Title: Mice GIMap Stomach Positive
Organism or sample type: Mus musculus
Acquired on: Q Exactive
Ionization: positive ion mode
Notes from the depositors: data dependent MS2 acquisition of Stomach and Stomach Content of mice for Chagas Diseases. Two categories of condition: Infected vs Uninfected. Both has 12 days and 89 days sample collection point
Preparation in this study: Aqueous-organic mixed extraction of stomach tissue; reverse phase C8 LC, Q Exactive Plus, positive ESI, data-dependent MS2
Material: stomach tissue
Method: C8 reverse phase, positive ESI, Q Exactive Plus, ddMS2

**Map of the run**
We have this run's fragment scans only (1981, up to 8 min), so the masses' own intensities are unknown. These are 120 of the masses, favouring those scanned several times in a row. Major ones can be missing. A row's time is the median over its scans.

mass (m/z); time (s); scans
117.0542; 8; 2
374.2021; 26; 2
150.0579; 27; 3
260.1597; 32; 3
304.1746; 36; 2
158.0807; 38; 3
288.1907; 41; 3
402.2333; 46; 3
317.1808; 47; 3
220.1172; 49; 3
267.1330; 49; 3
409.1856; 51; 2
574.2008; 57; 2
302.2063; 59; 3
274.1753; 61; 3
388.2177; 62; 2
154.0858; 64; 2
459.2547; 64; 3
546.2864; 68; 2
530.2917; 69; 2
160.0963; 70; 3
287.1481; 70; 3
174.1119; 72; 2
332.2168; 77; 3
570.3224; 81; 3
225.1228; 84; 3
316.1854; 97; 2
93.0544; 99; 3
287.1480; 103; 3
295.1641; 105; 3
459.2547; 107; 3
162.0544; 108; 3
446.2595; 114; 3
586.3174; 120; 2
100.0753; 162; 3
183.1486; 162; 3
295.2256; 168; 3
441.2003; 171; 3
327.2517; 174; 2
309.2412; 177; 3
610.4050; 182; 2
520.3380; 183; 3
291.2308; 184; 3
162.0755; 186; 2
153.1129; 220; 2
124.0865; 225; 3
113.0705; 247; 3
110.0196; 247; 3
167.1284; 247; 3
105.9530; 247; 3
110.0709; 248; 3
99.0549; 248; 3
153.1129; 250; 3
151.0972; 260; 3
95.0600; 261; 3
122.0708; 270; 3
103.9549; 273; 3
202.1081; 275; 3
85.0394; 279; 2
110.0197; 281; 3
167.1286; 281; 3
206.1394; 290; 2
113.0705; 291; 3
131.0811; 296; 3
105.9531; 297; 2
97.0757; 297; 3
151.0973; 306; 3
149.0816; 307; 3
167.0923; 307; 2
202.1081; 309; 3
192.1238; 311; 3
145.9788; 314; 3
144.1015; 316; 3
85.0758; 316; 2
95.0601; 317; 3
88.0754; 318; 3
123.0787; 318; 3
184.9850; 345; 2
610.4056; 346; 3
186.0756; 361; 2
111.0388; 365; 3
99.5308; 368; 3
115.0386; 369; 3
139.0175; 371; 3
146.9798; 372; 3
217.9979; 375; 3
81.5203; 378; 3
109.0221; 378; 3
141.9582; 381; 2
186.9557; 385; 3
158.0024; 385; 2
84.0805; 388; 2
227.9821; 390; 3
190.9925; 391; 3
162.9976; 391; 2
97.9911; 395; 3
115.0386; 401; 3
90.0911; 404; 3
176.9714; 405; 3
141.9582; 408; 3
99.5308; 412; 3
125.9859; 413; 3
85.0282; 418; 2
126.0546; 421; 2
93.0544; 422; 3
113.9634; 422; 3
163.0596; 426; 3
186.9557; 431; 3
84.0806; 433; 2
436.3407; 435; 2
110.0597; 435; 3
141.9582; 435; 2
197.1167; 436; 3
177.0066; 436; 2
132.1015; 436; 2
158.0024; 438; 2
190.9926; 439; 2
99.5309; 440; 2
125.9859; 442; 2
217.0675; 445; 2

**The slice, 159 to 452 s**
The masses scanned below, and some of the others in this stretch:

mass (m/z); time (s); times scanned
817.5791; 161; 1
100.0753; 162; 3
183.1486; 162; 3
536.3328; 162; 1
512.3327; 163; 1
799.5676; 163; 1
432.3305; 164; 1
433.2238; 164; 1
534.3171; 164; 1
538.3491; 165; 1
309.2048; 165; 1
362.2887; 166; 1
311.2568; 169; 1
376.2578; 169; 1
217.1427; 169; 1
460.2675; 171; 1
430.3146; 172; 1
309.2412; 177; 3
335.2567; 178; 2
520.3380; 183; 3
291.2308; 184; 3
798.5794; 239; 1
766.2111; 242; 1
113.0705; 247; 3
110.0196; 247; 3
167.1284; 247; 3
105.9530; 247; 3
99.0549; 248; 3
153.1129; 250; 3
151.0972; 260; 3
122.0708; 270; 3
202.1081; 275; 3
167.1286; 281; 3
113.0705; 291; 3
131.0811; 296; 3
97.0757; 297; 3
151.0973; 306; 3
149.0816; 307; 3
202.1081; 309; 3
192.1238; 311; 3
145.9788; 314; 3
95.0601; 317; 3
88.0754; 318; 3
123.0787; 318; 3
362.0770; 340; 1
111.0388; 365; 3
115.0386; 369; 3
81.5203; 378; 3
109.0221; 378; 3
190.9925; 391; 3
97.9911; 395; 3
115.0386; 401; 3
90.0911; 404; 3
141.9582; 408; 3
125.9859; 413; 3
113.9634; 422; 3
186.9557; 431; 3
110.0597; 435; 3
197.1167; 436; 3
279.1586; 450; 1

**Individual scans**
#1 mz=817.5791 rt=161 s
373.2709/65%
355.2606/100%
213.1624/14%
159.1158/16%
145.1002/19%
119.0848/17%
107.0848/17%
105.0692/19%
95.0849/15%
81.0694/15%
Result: Composition C48H81O10+; not identified further. Likely class: Steroids and steroid derivatives.
Fragment ions:
  81.0694 C6H9+
  95.0849 C7H11+
  105.0692 C8H9+
  107.0848 C8H11+
  119.0848 C9H11+
  145.1002 C11H13+
  159.1158 C12H15+
  213.1624 C16H21+

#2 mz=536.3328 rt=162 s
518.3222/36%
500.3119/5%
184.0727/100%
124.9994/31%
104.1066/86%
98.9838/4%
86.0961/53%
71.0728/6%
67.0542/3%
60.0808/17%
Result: A weak lead: LPC 18:2;O, C26H50NO8P, [M+H]+.
Fragment ions:
  60.0808 C3H10N+
  86.0961 C5H12N+
  104.1066 C5H14NO+
  124.9994 C2H6O4P+
  184.0727 C5H15NO4P+
  500.3119 C26H47NO6P+
  518.3222 C26H49NO7P+

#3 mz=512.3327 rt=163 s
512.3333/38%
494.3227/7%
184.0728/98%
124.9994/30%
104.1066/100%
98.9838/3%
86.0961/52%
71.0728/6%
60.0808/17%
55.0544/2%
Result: A weak lead: LPC 16:0;O, C24H50NO8P, [M+H]+.
Fragment ions:
  60.0808 C3H10N+
  86.0961 C5H12N+
  104.1066 C5H14NO+
  124.9994 C2H6O4P+
  184.0728 C5H15NO4P+
  494.3227 C24H49NO7P+
  512.3333 precursor

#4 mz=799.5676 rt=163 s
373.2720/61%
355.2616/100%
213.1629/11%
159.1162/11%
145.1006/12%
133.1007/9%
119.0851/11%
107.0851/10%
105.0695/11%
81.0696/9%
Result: Best ion formula, uncertain: C48H79O9+. Another ion of the same compound would help confirm this.
Fragment ions:
  81.0696 C6H9+
  105.0695 C8H9+
  107.0851 C8H11+
  119.0851 C9H11+
  133.1007 C10H13+
  145.1006 C11H13+
  159.1162 C12H15+
  213.1629 C16H21+
  355.2616 C24H35O2+
  373.2720 C24H37O3+

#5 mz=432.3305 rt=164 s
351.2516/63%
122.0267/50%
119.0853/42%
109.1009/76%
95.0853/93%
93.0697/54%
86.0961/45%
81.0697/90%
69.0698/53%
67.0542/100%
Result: Best ion formula, uncertain: C23H46NO6+. Another ion of the same compound would help confirm this.
Fragment ions:
  67.0542 C5H7+
  69.0698 C5H9+
  81.0697 C6H9+
  86.0961 C5H12N+
  93.0697 C7H9+
  95.0853 C7H11+
  109.1009 C8H13+
  119.0853 C9H11+
  351.2516 C21H35O4+

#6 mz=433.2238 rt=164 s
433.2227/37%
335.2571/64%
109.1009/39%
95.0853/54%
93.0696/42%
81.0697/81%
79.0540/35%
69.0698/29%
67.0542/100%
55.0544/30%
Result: Low-mass fragments fit 109.1009 C8H13+, 95.0853 C7H11+, 93.0696 C7H9+, 81.0697 C6H9+, 79.0540 C6H7+, 69.0698 C5H9+, 67.0542 C5H7+, 55.0544 C4H7+. Candidate ion formulas, none certain: C21H37O7S+ 0.27.

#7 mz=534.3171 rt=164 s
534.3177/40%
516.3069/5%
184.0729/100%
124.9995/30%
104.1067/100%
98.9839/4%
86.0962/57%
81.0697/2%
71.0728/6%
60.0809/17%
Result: Probably PC 18:2, C26H48NO8P, as [M+H]+.
Fragment ions:
  60.0809 C3H10N+
  86.0962 C5H12N+
  98.9839 H4O4P+
  104.1067 C5H14NO+
  124.9995 C2H6O4P+
  184.0729 C5H15NO4P+
  516.3069 C26H47NO7P+
  534.3177 precursor

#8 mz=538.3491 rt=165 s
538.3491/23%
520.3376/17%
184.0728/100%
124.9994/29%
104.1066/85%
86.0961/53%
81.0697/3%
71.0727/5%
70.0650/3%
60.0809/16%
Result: Probably LPC 18:1;O, C26H52NO8P, as [M+H]+.
Fragment ions:
  60.0809 C3H10N+
  86.0961 C5H12N+
  104.1066 C5H14NO+
  124.9994 C2H6O4P+
  184.0728 C5H15NO4P+
  520.3376 C26H51NO7P+
  538.3491 precursor

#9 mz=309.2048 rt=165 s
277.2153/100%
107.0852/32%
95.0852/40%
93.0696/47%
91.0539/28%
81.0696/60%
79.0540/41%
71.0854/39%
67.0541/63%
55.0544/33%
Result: Composition C18H29O4+; not identified further. May be an in-source fragment.
Fragment ions:
  55.0544 C4H7+
  67.0541 C5H7+
  71.0854 C5H11+
  79.0540 C6H7+
  81.0696 C6H9+
  91.0539 C7H7+
  93.0696 C7H9+
  95.0852 C7H11+
  107.0852 C8H11+

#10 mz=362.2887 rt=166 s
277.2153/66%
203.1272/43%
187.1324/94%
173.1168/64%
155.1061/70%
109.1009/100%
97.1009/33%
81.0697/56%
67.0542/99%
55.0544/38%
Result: Ion C19H40NO5+, likely [M+NH4]+ of C19H36O5; structure open. Likely class: Fatty Acyls.
Fragment ions:
  55.0544 C4H7+
  67.0542 C5H7+
  81.0697 C6H9+
  97.1009 C7H13+
  109.1009 C8H13+
  155.1061 C9H15O2+
  173.1168 C9H17O3+
  187.1324 C10H19O3+
  203.1272 C10H19O4+
  277.2153 C18H29O2+

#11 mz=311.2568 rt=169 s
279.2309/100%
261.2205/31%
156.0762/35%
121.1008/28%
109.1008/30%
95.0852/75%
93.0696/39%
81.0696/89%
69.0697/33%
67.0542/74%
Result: A weak lead: FA 18:2;O methyl ester, C19H34O3, [M+H]+.
Fragment ions:
  67.0542 C5H7+
  69.0697 C5H9+
  81.0696 C6H9+
  93.0696 C7H9+
  95.0852 C7H11+
  109.1008 C8H13+
  121.1008 C9H13+
  261.2205 C18H29O+
  279.2309 C18H31O2+

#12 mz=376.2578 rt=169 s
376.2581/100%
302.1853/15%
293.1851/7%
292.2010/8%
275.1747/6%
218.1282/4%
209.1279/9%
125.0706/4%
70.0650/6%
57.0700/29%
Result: Likely CC(C)(C)C(=O)Nc1cc(NC(=O)C(C)(C)C)cc(NC(=O)C(C)(C)C)c1 (C21H33N3O3, [M+H]+). Likely class: Benzene and substituted derivatives.
Ranked candidates for C21H33N3O3 [M+H]+:
  CC(C)(C)C(=O)Nc1cc(NC(=O)C(C)(C)C)cc(NC(=O)C(C)(C)C)c1 (74%)
  none of these (26%)
Fragment ions:
  57.0700 C4H9+ (*C(C)(C)C)
  70.0650 C4H8N+
  125.0706 C6H9N2O+
  209.1279 C11H17N2O2+
  218.1282 C12H16N3O+
  275.1747 C16H23N2O2+ (*c1cc(NC(=O)C(C)(C)C)cc(NC(=O)C(C)(C)C)c1)
  292.2010 C16H26N3O2+ (*Nc1cc(NC(=O)C(C)(C)C)cc(NC(=O)C(C)(C)C)c1)
  293.1851 C16H25N2O3+
  302.1853 C17H24N3O2+
  376.2581 precursor

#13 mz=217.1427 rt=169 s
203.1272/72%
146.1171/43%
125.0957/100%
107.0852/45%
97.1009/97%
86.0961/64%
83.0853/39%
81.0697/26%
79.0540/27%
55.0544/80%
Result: Low-mass fragments fit 146.1171 C7H16NO2+, 125.0957 C8H13O+, 97.1009 C7H13+, 86.0961 C5H12N+, 83.0853 C6H11+, 81.0697 C6H9+, 55.0544 C4H7+. Commonly read as 86.0961 (leucine or isoleucine immonium), though other structures fit.

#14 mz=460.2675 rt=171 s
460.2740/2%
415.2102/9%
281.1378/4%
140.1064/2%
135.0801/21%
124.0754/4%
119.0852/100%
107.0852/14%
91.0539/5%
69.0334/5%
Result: Candidate ion formulas, none certain: C26H38NO6+ 0.87. If C26H38NO6+: fragments: 415.2102 C24H31O6+, 281.1378 C15H21O5+, 135.0801 C9H11O+, 124.0754 C7H10NO+, 119.0852 C9H11+, 107.0852 C8H11+, 91.0539 C7H7+, 69.0334 C4H5O+. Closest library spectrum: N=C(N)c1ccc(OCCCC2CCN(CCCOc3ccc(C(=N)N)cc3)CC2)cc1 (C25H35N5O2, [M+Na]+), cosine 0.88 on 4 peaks; too weak to name it.

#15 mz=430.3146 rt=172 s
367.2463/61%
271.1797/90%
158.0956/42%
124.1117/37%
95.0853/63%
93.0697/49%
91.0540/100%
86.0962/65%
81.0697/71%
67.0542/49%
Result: Best ion formula, uncertain: C23H44NO6+. This scan alone may not settle the call.
Fragment ions:
  67.0542 C5H7+
  81.0697 C6H9+
  86.0962 C5H12N+
  91.0540 C7H7+
  93.0697 C7H9+
  95.0853 C7H11+
  124.1117 C8H14N+
  158.0956 C11H12N+
  367.2463 C21H35O5+

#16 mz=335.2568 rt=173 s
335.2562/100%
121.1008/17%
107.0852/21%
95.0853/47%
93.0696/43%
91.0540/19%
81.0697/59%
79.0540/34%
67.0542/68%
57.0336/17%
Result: A weak lead: MG 18:3, C21H36O4, [M+H-H2O]+.
Fragment ions:
  57.0336 C3H5O+
  67.0542 C5H7+
  79.0540 C6H7+
  81.0697 C6H9+
  91.0540 C7H7+
  93.0696 C7H9+
  95.0853 C7H11+
  107.0852 C8H11+
  121.1008 C9H13+
  335.2562 precursor

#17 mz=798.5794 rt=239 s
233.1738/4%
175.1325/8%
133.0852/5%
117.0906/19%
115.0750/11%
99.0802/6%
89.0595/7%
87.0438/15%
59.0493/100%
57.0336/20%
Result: Low-mass fragments fit 133.0852 C6H13O3+, 117.0906 C6H13O2+, 115.0750 C6H11O2+, 99.0802 C6H11O+, 89.0595 C4H9O2+, 87.0438 C4H7O2+, 59.0493 C3H7O+, 57.0336 C3H5O+.

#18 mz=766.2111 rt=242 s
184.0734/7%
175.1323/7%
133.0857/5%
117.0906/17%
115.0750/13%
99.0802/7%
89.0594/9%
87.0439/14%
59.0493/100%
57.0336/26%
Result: Low-mass fragments fit 117.0906 C6H13O2+, 115.0750 C6H11O2+, 99.0802 C6H11O+, 89.0594 C4H9O2+, 87.0439 C4H7O2+, 59.0493 C3H7O+, 57.0336 C3H5O+.

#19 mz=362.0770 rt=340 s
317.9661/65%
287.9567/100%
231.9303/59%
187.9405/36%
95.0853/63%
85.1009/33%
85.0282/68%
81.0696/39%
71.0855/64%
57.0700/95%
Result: Low-mass fragments fit 95.0853 C7H11+, 85.1009 C6H13+, 85.0282 C4H5O2+, 81.0696 C6H9+, 71.0855 C5H11+, 57.0700 C4H9+.

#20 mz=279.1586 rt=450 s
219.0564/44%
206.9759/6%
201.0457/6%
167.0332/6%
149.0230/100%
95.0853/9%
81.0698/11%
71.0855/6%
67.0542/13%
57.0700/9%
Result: Ion C16H23O4+, likely [M+H]+ of C16H22O4; structure open. Likely class: Benzene and substituted derivatives.
Fragment ions:
  57.0700 C4H9+
  67.0542 C5H7+
  71.0855 C5H11+
  81.0698 C6H9+
  95.0853 C7H11+
  149.0230 C8H5O3+
  167.0332 C8H7O4+

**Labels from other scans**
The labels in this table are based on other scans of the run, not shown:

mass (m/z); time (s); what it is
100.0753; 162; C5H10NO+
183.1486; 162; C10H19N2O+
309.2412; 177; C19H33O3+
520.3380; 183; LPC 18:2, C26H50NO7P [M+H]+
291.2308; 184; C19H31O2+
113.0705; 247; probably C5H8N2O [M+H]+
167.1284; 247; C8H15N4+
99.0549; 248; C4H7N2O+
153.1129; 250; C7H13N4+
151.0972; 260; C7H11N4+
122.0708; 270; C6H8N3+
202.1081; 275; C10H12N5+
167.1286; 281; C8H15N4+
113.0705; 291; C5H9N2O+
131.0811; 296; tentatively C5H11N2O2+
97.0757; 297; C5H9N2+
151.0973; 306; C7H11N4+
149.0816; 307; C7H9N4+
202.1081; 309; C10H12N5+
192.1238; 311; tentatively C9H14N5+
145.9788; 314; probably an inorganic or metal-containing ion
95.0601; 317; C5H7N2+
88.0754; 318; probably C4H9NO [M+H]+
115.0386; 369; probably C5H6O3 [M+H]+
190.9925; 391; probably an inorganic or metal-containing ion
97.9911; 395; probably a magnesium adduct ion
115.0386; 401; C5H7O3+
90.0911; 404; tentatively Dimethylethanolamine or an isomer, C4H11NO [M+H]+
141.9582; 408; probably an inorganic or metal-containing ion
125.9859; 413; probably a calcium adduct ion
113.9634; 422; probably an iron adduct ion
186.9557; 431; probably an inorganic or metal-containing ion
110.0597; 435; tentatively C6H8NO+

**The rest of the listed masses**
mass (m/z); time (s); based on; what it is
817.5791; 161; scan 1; C48H81O10+
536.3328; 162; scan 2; tentatively LPC 18:2;O, C26H50NO8P [M+H]+
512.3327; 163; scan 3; tentatively LPC 16:0;O, C24H50NO8P [M+H]+
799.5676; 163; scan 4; tentatively C48H79O9+
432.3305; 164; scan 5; tentatively C23H46NO6+
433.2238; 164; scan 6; unknown
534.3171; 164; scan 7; likely PC 18:2, C26H48NO8P [M+H]+
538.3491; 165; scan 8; likely LPC 18:1;O, C26H52NO8P [M+H]+
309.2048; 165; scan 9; C18H29O4+
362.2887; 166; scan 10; probably C19H36O5 [M+NH4]+
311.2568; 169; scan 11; tentatively FA 18:2;O methyl ester, C19H34O3 [M+H]+
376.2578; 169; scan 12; likely CC(C)(C)C(=O)Nc1cc(NC(=O)C(C)(C)C)cc(NC(=O)C(C)(C)C)c1, C21H33N3O3 [M+H]+, usually a lab contaminant
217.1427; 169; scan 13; unknown
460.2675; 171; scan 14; unknown
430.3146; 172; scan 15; tentatively C23H44NO6+
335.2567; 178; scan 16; tentatively MG 18:3, C21H36O4 [M+H-H2O]+
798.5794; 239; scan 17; unknown
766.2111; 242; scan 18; unknown
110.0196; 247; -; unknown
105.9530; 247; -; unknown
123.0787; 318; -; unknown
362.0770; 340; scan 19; unknown
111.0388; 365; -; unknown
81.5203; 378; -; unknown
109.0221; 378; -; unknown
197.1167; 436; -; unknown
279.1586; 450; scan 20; probably C16H22O4 [M+H]+